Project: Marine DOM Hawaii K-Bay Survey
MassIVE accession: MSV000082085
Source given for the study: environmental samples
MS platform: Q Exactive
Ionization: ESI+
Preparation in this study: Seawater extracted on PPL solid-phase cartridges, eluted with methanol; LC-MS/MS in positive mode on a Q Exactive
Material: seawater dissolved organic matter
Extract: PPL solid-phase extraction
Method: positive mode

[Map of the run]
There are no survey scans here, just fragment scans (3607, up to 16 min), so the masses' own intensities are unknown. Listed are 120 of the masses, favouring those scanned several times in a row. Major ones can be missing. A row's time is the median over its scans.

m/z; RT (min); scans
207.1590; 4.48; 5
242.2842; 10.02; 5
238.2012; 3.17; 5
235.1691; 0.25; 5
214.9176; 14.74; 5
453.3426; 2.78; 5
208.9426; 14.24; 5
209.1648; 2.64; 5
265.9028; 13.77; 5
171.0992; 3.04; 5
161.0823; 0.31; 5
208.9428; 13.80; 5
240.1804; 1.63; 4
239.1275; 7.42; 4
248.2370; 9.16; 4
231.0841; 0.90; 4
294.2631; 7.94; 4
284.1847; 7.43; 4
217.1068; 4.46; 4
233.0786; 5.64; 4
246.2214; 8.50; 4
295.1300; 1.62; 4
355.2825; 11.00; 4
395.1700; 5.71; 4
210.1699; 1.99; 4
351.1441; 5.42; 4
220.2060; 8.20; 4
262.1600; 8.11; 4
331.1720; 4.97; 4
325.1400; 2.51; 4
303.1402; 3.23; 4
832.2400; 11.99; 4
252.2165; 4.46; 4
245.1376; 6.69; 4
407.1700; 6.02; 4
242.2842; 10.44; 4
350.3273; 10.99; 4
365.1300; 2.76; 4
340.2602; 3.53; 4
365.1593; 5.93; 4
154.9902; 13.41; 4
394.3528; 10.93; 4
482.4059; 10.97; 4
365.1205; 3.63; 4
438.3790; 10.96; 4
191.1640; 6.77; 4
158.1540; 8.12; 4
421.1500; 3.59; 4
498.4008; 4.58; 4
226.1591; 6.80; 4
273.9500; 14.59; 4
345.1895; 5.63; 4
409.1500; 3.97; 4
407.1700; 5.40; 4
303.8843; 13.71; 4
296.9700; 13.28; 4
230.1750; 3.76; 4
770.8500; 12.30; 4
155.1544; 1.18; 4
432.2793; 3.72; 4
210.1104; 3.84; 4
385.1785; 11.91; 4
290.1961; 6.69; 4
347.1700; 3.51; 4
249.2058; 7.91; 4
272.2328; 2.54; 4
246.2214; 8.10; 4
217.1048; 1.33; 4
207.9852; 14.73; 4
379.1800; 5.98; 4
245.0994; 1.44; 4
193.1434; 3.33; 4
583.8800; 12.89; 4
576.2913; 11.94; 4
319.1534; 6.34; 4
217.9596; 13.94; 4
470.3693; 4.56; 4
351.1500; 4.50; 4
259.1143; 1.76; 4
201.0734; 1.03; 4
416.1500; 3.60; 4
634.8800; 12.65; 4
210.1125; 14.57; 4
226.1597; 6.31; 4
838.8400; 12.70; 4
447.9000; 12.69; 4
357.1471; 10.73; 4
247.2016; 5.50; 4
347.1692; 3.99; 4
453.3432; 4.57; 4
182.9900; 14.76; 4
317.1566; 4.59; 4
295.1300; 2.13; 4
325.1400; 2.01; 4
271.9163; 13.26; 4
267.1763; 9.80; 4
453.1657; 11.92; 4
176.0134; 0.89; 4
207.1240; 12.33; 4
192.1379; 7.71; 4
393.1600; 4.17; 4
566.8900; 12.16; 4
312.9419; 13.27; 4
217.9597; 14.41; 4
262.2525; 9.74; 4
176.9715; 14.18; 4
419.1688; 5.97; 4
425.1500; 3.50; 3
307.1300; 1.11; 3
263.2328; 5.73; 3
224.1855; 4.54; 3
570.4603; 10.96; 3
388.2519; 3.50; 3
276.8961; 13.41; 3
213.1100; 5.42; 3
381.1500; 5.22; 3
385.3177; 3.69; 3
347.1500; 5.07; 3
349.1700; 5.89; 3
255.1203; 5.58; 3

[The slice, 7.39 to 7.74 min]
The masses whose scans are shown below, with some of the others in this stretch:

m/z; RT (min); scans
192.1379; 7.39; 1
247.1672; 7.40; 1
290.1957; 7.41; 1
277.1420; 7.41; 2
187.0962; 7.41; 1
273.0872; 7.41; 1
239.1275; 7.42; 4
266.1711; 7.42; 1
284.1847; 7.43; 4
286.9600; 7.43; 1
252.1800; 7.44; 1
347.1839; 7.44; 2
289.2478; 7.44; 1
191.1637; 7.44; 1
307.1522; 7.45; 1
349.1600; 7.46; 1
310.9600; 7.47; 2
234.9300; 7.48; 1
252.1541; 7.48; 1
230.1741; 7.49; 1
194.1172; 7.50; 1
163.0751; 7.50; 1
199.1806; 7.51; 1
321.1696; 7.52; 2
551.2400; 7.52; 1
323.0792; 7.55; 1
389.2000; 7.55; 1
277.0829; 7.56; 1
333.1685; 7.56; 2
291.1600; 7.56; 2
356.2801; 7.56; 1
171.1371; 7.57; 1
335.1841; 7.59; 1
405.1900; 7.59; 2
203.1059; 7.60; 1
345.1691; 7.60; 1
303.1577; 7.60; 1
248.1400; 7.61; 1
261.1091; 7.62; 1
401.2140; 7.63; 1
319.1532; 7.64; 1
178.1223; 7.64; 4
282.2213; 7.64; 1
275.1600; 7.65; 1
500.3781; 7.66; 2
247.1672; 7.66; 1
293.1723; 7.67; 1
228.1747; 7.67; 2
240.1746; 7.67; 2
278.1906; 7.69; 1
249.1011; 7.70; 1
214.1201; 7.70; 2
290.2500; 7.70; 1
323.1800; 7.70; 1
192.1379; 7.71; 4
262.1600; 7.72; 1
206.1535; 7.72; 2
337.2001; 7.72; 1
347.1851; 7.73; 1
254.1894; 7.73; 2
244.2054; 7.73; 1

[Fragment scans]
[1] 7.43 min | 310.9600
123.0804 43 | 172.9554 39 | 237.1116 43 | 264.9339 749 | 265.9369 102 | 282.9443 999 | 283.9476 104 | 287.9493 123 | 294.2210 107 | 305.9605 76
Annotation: Reads as inorganic or metal-containing ion. (p = 0.80)

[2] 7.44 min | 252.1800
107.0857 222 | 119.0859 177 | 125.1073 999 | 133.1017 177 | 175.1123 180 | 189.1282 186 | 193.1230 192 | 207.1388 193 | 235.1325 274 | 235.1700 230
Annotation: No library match. No formula scored well. Small ions: 133.1017 C10H13+, 125.1073 C7H13N2+, 119.0859 C9H11+, 107.0857 C8H11+.

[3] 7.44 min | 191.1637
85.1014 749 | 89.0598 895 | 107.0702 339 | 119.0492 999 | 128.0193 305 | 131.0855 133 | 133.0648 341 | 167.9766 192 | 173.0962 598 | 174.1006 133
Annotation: Ion C10H23O3+, likely [M+H]+ of C10H22O3; structure open. Much of the strong signal is not assigned to this ion.

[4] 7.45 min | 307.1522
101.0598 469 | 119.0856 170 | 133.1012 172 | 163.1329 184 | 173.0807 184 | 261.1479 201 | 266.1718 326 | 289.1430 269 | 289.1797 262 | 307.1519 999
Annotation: Tentative composition C17H23O5+. (p = 0.59).
Fragment ions: 101.0598 C5H9O2+; 119.0856 C9H11+ (loss of C8H12O5); 133.1012 C10H13+ (loss of C7H10O5); 173.0807 C8H13O4+ (loss of C9H10O); 261.1479 C16H21O3+ (loss of CH2O2); 289.1430 C17H21O4+ (loss of H2O); 307.1519 precursor

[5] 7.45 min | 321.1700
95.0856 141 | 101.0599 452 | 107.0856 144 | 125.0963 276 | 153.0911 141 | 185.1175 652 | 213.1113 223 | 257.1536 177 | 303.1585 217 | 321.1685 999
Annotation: The ion is C18H25O5+. A better scan would help confirm this. (p = 0.91).
Fragment ions: 95.0856 C7H11+; 101.0599 C5H9O2+; 107.0856 C8H11+; 125.0963 C8H13O+ (loss of C10H12O4); 153.0911 C9H13O2+ (loss of C9H12O3); 185.1175 C10H17O3+ (loss of C8H8O2); 213.1113 C11H17O4+ (loss of C7H8O); 257.1536 C17H21O2+ (loss of CH2O2 + H2O); 303.1585 C18H23O4+ (loss of H2O); 321.1685 precursor
Structure candidates for C18H24O5 [M+H]+, most likely first: Zearalanone, CC1CCCC(=O)CCCCCc2cc(O)cc(O)c2C(=O)O1, p=0.13; CC12CC(=O)C3C(CCC(=O)C3(C)CCC(=O)O)C1CCC2=O, p=0.04; something else, p=0.83

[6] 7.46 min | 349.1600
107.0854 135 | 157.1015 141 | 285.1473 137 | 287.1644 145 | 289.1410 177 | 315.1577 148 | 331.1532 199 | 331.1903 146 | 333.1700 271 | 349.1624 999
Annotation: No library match. No formula scored well. Mass differences fit C2H4O2 to 289.1410. Small ions: 157.1015 C12H13+, 107.0854 C8H11+.

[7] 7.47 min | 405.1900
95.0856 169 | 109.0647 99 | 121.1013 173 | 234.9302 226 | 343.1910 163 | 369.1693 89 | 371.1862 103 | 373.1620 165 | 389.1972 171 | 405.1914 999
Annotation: Tentative composition C22H29O7+. (p = 0.81).
Fragment ions: 95.0856 C7H11+; 109.0647 C7H9O+; 121.1013 C9H13+; 343.1910 C21H27O4+ (loss of CH2O3); 369.1693 C22H25O5+ (loss of 2 H2O); 405.1914 precursor

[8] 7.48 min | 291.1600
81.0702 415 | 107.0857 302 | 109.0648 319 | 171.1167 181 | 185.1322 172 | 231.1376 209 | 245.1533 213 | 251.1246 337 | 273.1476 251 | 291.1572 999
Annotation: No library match. No formula scored well. Small ions: 171.1167 C13H15+, 107.0857 C8H11+, 81.0702 C6H9+.

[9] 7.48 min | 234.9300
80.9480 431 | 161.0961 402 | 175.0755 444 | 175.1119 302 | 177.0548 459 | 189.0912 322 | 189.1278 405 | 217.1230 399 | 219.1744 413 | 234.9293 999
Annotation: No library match. No formula scored well.

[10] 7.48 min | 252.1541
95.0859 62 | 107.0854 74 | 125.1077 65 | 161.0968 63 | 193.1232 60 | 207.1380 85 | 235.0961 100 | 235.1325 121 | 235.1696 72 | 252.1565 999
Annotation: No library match. No formula scored well. Small ions: 125.1077 C7H13N2+, 107.0854 C8H11+, 95.0859 C7H11+.

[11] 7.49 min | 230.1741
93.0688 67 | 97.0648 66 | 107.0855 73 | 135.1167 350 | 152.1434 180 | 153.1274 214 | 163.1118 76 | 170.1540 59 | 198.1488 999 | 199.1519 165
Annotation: Ion C12H24NO3+, likely [M+H]+ of C12H23NO3; structure open. (p = 0.99).
Fragment ions: 93.0688 C7H9+; 97.0648 C6H9O+ (loss of C6H15NO2); 107.0855 C8H11+; 135.1167 C10H15+; 152.1434 C10H18N+ (loss of C2H6O3); 153.1274 C10H17O+ (loss of C2H7NO2); 163.1118 C11H15O+; 170.1540 C10H20NO+ (loss of C2H4O2); 198.1488 C11H20NO2+ (loss of CH4O)

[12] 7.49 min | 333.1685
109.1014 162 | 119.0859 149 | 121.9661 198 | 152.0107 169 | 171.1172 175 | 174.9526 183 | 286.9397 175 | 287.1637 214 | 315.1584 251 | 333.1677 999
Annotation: Ion C19H25O5+, likely [M+H]+ of C19H24O5; structure open. (p = 0.73).
Fragment ions: 109.1014 C8H13+; 119.0859 C9H11+; 152.0107 C7H4O4+•; 171.1172 C13H15+ (loss of C6H10O5); 287.1637 C18H23O3+ (loss of CH2O2); 315.1584 C19H23O4+ (loss of H2O); 333.1677 precursor

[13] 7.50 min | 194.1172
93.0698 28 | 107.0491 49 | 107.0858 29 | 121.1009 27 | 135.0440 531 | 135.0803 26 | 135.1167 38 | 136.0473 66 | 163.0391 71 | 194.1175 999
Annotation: The ion is C11H16NO2+. (p = 0.99).
Fragment ions: 93.0698 C7H9+ (loss of C4H7NO2); 107.0491 C7H7O+ (loss of C4H9NO); 107.0858 C8H11+ (loss of C3H5NO2); 121.1009 C9H13+ (loss of C2H3NO2); 135.0440 C8H7O2+ (loss of C3H9N); 135.0803 C9H11O+ (loss of C2H5NO); 135.1167 C10H15+ (loss of CHNO2); 194.1175 precursor

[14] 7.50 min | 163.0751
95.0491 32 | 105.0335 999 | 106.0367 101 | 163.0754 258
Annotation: Ion C10H11O2+, likely [M+H]+ of C10H10O2; structure open. (p = 0.83).
Fragment ions: 105.0335 C7H5O+ (loss of C3H6O); 163.0754 precursor
Structure candidates for C10H10O2 [M+H]+, most likely first: Allyl benzoate, C=CCOC(=O)c1ccccc1, p=0.13; Benzoylacetone, CC(=O)CC(=O)c1ccccc1, p=0.13; 1-(7-methoxycyclohepta-1,3,4,6-tetraen-1-yl)ethanone, COC1=CC=C=CC=C1C(C)=O, p=0.13; something else, p=0.61

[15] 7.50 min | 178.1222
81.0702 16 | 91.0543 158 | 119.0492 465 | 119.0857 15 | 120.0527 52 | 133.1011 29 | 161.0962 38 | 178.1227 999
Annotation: The ion is C11H16NO+. (p = 1.00).
Fragment ions: 91.0543 C7H7+ (loss of C4H9NO); 119.0492 C8H7O+ (loss of C3H9N); 133.1011 C10H13+ (loss of CH3NO); 161.0962 C11H13O+ (loss of NH3); 178.1227 precursor

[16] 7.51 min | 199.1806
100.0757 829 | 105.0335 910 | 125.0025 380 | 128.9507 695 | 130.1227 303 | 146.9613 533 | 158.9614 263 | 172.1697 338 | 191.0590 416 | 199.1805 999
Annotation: Ion C11H23N2O+, likely [M+H]+ of C11H22N2O; structure open. Much of the strong signal is not assigned to this ion.

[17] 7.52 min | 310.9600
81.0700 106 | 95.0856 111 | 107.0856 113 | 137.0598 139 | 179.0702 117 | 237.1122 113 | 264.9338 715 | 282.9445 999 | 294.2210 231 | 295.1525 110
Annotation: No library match. No formula scored well. Small ions: 107.0856 C8H11+, 95.0856 C7H11+, 81.0700 C6H9+.

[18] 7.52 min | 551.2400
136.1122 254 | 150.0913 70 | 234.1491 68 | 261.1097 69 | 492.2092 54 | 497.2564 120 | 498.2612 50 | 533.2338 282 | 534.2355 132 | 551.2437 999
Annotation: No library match. No formula scored well. Small ions: 136.1122 C9H14N+.

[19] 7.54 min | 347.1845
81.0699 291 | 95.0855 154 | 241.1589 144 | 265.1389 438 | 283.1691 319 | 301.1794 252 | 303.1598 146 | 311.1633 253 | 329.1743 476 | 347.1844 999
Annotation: The ion is C20H27O5+. (p = 0.99).
Fragment ions: 81.0699 C6H9+; 95.0855 C7H11+; 241.1589 C17H21O+ (loss of C3H6O4); 283.1691 C19H23O2+ (loss of CH2O2 + H2O); 301.1794 C19H25O3+ (loss of CH2O2); 303.1598 C18H23O4+ (loss of C2H4O); 311.1633 C20H23O3+ (loss of 2 H2O); 329.1743 C20H25O4+ (loss of H2O); 347.1844 precursor

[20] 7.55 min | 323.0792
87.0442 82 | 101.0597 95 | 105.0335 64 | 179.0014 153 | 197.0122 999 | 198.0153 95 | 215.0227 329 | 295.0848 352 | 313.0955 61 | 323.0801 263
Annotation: Reads as metal adduct ion. (p = 0.71)

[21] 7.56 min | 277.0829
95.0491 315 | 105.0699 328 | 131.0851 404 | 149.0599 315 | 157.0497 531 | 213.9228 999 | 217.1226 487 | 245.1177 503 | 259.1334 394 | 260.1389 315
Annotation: Ion C13H18KO4+, likely [M+K]+ of C13H18O4; structure open. Another ion of the same compound would help confirm this. (p = 0.86).
Fragment ions: 95.0491 C6H7O+ (loss of C7H11KO3); 105.0699 C8H9+ (loss of C5H9KO4); 131.0851 C10H11+ (loss of C3H7KO4); 149.0599 C9H9O2+ (loss of C4H9KO2); 157.0497 C7H9O4+ (loss of C6H9K)

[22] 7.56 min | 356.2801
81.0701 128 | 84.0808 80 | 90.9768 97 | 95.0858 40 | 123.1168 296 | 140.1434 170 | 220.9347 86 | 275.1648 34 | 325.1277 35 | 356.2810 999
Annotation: Ion C20H38NO4+, likely [M+H]+ of C20H37NO4; structure open. (p = 0.94).
Fragment ions: 81.0701 C6H9+; 84.0808 C5H10N+; 95.0858 C7H11+; 123.1168 C9H15+; 140.1434 C9H18N+; 356.2810 precursor
Structure candidates for C20H37NO4 [M+H]+, most likely first: COC(=O)CCCCCCCCC(=O)OC1CC(C)(C)NC(C)(C)C1 (in silico), p=0.20; something else, p=0.80

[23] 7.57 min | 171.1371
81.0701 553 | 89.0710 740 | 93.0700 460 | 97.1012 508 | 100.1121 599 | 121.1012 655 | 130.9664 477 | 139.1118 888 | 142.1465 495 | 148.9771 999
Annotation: The ion is C10H19O2+.

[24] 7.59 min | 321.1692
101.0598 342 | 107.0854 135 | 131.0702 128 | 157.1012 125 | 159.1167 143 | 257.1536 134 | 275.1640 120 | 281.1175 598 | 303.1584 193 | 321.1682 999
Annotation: Ion C18H25O5+, likely [M+H]+ of C18H24O5; structure open. A better scan would help confirm this. (p = 0.78).
Fragment ions: 101.0598 C5H9O2+; 107.0854 C8H11+; 131.0702 C6H11O3+ (loss of C12H14O2); 157.1012 C12H13+ (loss of C6H12O5); 159.1167 C12H15+ (loss of C6H10O5); 257.1536 C17H21O2+ (loss of CH2O2 + H2O); 275.1640 C17H23O3+ (loss of CH2O2); 303.1584 C18H23O4+ (loss of H2O); 321.1682 precursor
Structure candidates for C18H24O5 [M+H]+, most likely first: a Zearalenol, CC1CCCC(O)CCCC=Cc2cc(O)cc(O)c2C(=O)O1, p=0.11; something else, p=0.89

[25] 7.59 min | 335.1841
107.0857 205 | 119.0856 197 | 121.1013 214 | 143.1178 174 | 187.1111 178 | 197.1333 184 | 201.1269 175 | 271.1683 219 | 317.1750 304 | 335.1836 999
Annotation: The ion is C19H27O5+. (p = 0.96).
Fragment ions: 107.0857 C8H11+; 119.0856 C9H11+; 121.1013 C9H13+; 187.1111 C13H15O+ (loss of C6H12O4); 197.1333 C15H17+ (loss of C4H10O5); 201.1269 C14H17O+ (loss of C5H10O4); 271.1683 C18H23O2+ (loss of CH2O2 + H2O); 317.1750 C19H25O4+ (loss of H2O); 335.1836 precursor

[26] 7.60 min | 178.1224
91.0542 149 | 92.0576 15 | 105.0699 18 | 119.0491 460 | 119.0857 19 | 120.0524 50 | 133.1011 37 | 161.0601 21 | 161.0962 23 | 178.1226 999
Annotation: The ion is C11H16NO+. (p = 1.00).
Fragment ions: 91.0542 C7H7+ (loss of C4H9NO); 119.0491 C8H7O+ (loss of C3H9N); 119.0857 C9H11+ (loss of C2H5NO); 133.1011 C10H13+ (loss of CH3NO); 161.0962 C11H13O+ (loss of NH3); 178.1226 precursor

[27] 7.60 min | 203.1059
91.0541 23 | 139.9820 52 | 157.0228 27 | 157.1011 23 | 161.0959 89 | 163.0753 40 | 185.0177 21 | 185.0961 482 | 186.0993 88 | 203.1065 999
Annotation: Comes out with scan 21, and together they fit one molecule, C13H18O4, as [M+K]+ there and [M+H-2H2O]+ here. So this ion is probably C13H15O2+.
Fragment ions: 91.0541 C7H7+ (loss of C6H8O2); 157.1011 C12H13+ (loss of CH2O2); 161.0959 C11H13O+ (loss of C2H2O); 163.0753 C10H11O2+ (loss of C3H4); 185.0961 C13H13O+ (loss of H2O); 203.1065 precursor

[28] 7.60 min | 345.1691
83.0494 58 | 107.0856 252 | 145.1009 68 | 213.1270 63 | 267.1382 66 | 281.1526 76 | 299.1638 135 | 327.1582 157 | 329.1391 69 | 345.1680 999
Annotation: The ion is C20H25O5+. (p = 0.98).
Fragment ions: 83.0494 C5H7O+; 107.0856 C8H11+; 145.1009 C11H13+; 213.1270 C15H17O+ (loss of C5H8O4); 267.1382 C18H19O2+ (loss of C2H6O3); 281.1526 C19H21O2+ (loss of CH2O2 + H2O); 299.1638 C19H23O3+ (loss of CH2O2); 327.1582 C20H23O4+ (loss of H2O); 329.1391 C19H21O5+ (loss of CH4); 345.1680 precursor

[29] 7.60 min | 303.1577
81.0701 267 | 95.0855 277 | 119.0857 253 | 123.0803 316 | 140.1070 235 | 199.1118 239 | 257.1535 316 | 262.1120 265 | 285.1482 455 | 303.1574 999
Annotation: Tentative composition C18H23O4+. (p = 0.78).
Fragment ions: 81.0701 C6H9+; 95.0855 C7H11+; 119.0857 C9H11+ (loss of C9H12O4); 123.0803 C8H11O+ (loss of C10H12O3); 199.1118 C14H15O+ (loss of C4H8O3); 257.1535 C17H21O2+ (loss of CH2O2); 285.1482 C18H21O3+ (loss of H2O); 303.1574 precursor

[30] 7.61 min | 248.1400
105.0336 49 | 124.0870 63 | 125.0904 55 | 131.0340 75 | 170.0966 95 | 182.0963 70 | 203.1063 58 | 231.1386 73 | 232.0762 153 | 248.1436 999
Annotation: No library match. No formula scored well. Small ions: 170.0966 C12H12N+.

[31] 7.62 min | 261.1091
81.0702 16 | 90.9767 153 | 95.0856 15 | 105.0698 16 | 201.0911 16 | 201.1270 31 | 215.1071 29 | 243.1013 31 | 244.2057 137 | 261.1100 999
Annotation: Elutes with scan 21, and together they fit one molecule, C13H18O4, as [M+K]+ there and [M+Na]+ here. The ion is then C13H18NaO4+.

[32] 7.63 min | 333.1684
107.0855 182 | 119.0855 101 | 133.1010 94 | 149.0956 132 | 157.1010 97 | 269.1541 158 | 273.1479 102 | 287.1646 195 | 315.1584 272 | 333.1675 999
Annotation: Tentative composition C19H25O5+. (p = 0.85).
Fragment ions: 107.0855 C8H11+; 119.0855 C9H11+; 133.1010 C10H13+; 149.0956 C10H13O+ (loss of C9H12O4); 157.1010 C12H13+ (loss of C7H12O5); 269.1541 C18H21O2+ (loss of CH2O2 + H2O); 273.1479 C17H21O3+ (loss of C2H4O2); 287.1646 C18H23O3+ (loss of CH2O2); 315.1584 C19H23O4+ (loss of H2O); 333.1675 precursor

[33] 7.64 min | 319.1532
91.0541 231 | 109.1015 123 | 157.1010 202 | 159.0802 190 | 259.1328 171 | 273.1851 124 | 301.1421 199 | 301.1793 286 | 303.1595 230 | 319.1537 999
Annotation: Tentative composition C18H23O5+. (p = 0.90).
Fragment ions: 91.0541 C7H7+; 109.1015 C8H13+; 157.1010 C12H13+ (loss of C6H10O5); 159.0802 C11H11O+ (loss of C7H12O4); 259.1328 C16H19O3+ (loss of C2H4O2); 301.1421 C18H21O4+ (loss of H2O); 319.1537 precursor
Structure candidates for C18H22O5 [M+H]+, most likely first: 3-hydroxy-5,17-dioxo-4,5-secoestra-2,10-diene-3-oic acid, CC12CCC3C(=CC=C(O)C(=O)O)C(=O)CCC3C1CCC2=O, p=0.10; Laurycolactone A, CC1=CC(=O)C2(C)C1CC(=O)C1(C)C3C(=O)OC(C3C)C(O)C21, p=0.05; CC1CC(=O)C2CC(=O)C3CC4OC(=O)C(C)C4C3C2(C)C1=O, p=0.03; something else, p=0.82

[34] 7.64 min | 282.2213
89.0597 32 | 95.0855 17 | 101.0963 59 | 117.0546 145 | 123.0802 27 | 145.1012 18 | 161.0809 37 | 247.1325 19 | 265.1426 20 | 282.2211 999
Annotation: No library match. No formula scored well. Small ions: 145.1012 C11H13+, 95.0855 C7H11+.

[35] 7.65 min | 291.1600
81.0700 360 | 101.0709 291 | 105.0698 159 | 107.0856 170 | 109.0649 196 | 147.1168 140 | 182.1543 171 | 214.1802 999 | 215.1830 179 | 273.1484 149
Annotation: Ion C17H23O4+, likely [M+H]+ of C17H22O4; structure open.

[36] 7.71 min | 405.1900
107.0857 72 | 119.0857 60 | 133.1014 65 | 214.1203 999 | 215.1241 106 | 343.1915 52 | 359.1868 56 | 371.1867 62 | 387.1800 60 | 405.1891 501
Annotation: Tentative composition C22H29O7+. (p = 0.87).
Fragment ions: 107.0857 C8H11+; 119.0857 C9H11+; 133.1014 C10H13+; 343.1915 C21H27O4+ (loss of CH2O3); 359.1868 C21H27O5+ (loss of CH2O2); 387.1800 C22H27O6+ (loss of H2O); 405.1891 precursor

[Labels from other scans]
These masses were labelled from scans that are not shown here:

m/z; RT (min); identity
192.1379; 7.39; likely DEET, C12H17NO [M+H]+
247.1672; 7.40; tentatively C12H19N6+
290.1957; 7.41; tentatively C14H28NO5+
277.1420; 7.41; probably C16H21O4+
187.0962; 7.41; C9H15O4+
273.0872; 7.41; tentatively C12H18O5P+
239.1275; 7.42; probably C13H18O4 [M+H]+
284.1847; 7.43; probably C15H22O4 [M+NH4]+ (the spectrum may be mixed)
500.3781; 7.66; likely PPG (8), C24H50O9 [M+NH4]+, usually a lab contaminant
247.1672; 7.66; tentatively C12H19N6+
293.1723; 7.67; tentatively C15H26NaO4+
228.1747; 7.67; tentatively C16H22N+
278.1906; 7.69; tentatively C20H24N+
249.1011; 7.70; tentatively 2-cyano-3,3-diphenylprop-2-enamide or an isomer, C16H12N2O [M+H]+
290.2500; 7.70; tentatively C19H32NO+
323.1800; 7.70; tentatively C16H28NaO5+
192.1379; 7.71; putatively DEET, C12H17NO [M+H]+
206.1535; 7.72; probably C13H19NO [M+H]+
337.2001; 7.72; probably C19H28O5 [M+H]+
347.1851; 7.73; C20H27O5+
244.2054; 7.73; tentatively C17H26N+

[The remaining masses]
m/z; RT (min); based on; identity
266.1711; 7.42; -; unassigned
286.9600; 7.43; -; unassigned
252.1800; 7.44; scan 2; unassigned
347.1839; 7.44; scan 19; C20H27O5+
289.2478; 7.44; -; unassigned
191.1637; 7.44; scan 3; probably C10H22O3 [M+H]+ (the spectrum may be mixed)
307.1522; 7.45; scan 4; tentatively C17H23O5+
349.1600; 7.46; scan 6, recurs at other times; unassigned (perhaps background, or a peak's tail)
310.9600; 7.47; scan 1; probably an inorganic or metal-containing ion
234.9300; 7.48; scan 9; unassigned
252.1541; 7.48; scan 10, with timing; probably [M+Na]+ of the molecule that gives 230.1741 (C12H23NO3)
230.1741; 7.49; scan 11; probably C12H23NO3 [M+H]+
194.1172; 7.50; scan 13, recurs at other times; C11H16NO2+ (perhaps background, or a peak's tail)
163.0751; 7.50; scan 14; probably C10H10O2 [M+H]+
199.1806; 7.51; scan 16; probably C11H22N2O [M+H]+ (the spectrum may be mixed)
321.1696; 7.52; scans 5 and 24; probably C18H24O5 [M+H]+
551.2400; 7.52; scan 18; unassigned
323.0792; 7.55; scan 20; probably a metal adduct ion
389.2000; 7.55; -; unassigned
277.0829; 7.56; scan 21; probably C13H18O4 [M+K]+
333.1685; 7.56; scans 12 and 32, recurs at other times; probably C19H24O5 [M+H]+ (perhaps background, or a peak's tail)
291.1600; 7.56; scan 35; probably C17H22O4 [M+H]+
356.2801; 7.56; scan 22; probably C20H37NO4 [M+H]+
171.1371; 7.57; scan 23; probably C10H19O2+
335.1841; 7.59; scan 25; C19H27O5+
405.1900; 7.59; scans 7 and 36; tentatively C22H29O7+
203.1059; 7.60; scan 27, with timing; probably [M+H-2H2O]+ of the molecule that gives 277.0829 (C13H18O4)
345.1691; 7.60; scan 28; C20H25O5+
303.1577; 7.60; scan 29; tentatively C18H23O4+
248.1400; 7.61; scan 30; unassigned
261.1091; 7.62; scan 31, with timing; probably [M+Na]+ of the molecule that gives 277.0829 (C13H18O4)
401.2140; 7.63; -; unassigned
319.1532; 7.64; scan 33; tentatively C18H23O5+
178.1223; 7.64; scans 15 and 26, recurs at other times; C11H16NO+ (perhaps background, or a peak's tail)
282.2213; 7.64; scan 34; unassigned
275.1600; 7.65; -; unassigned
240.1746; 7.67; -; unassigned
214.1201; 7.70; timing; probably [M+Na]+ of the molecule that gives 192.1379 (putatively DEET)
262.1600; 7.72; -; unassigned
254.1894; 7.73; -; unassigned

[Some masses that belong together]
- At 7.49 min, 2 masses probably come from one molecule, C12H23NO3: 230.1741 [M+H]+ and 252.1541 [M+Na]+.
- At 7.56 min, 3 masses probably come from one molecule, C13H18O4: 277.0829 [M+K]+, 261.1091 [M+Na]+ and 203.1059 [M+H-2H2O]+.
- At 7.71 min, 2 masses probably come from one molecule, putatively DEET (C12H17NO): 192.1379 [M+H]+ and 214.1201 [M+Na]+.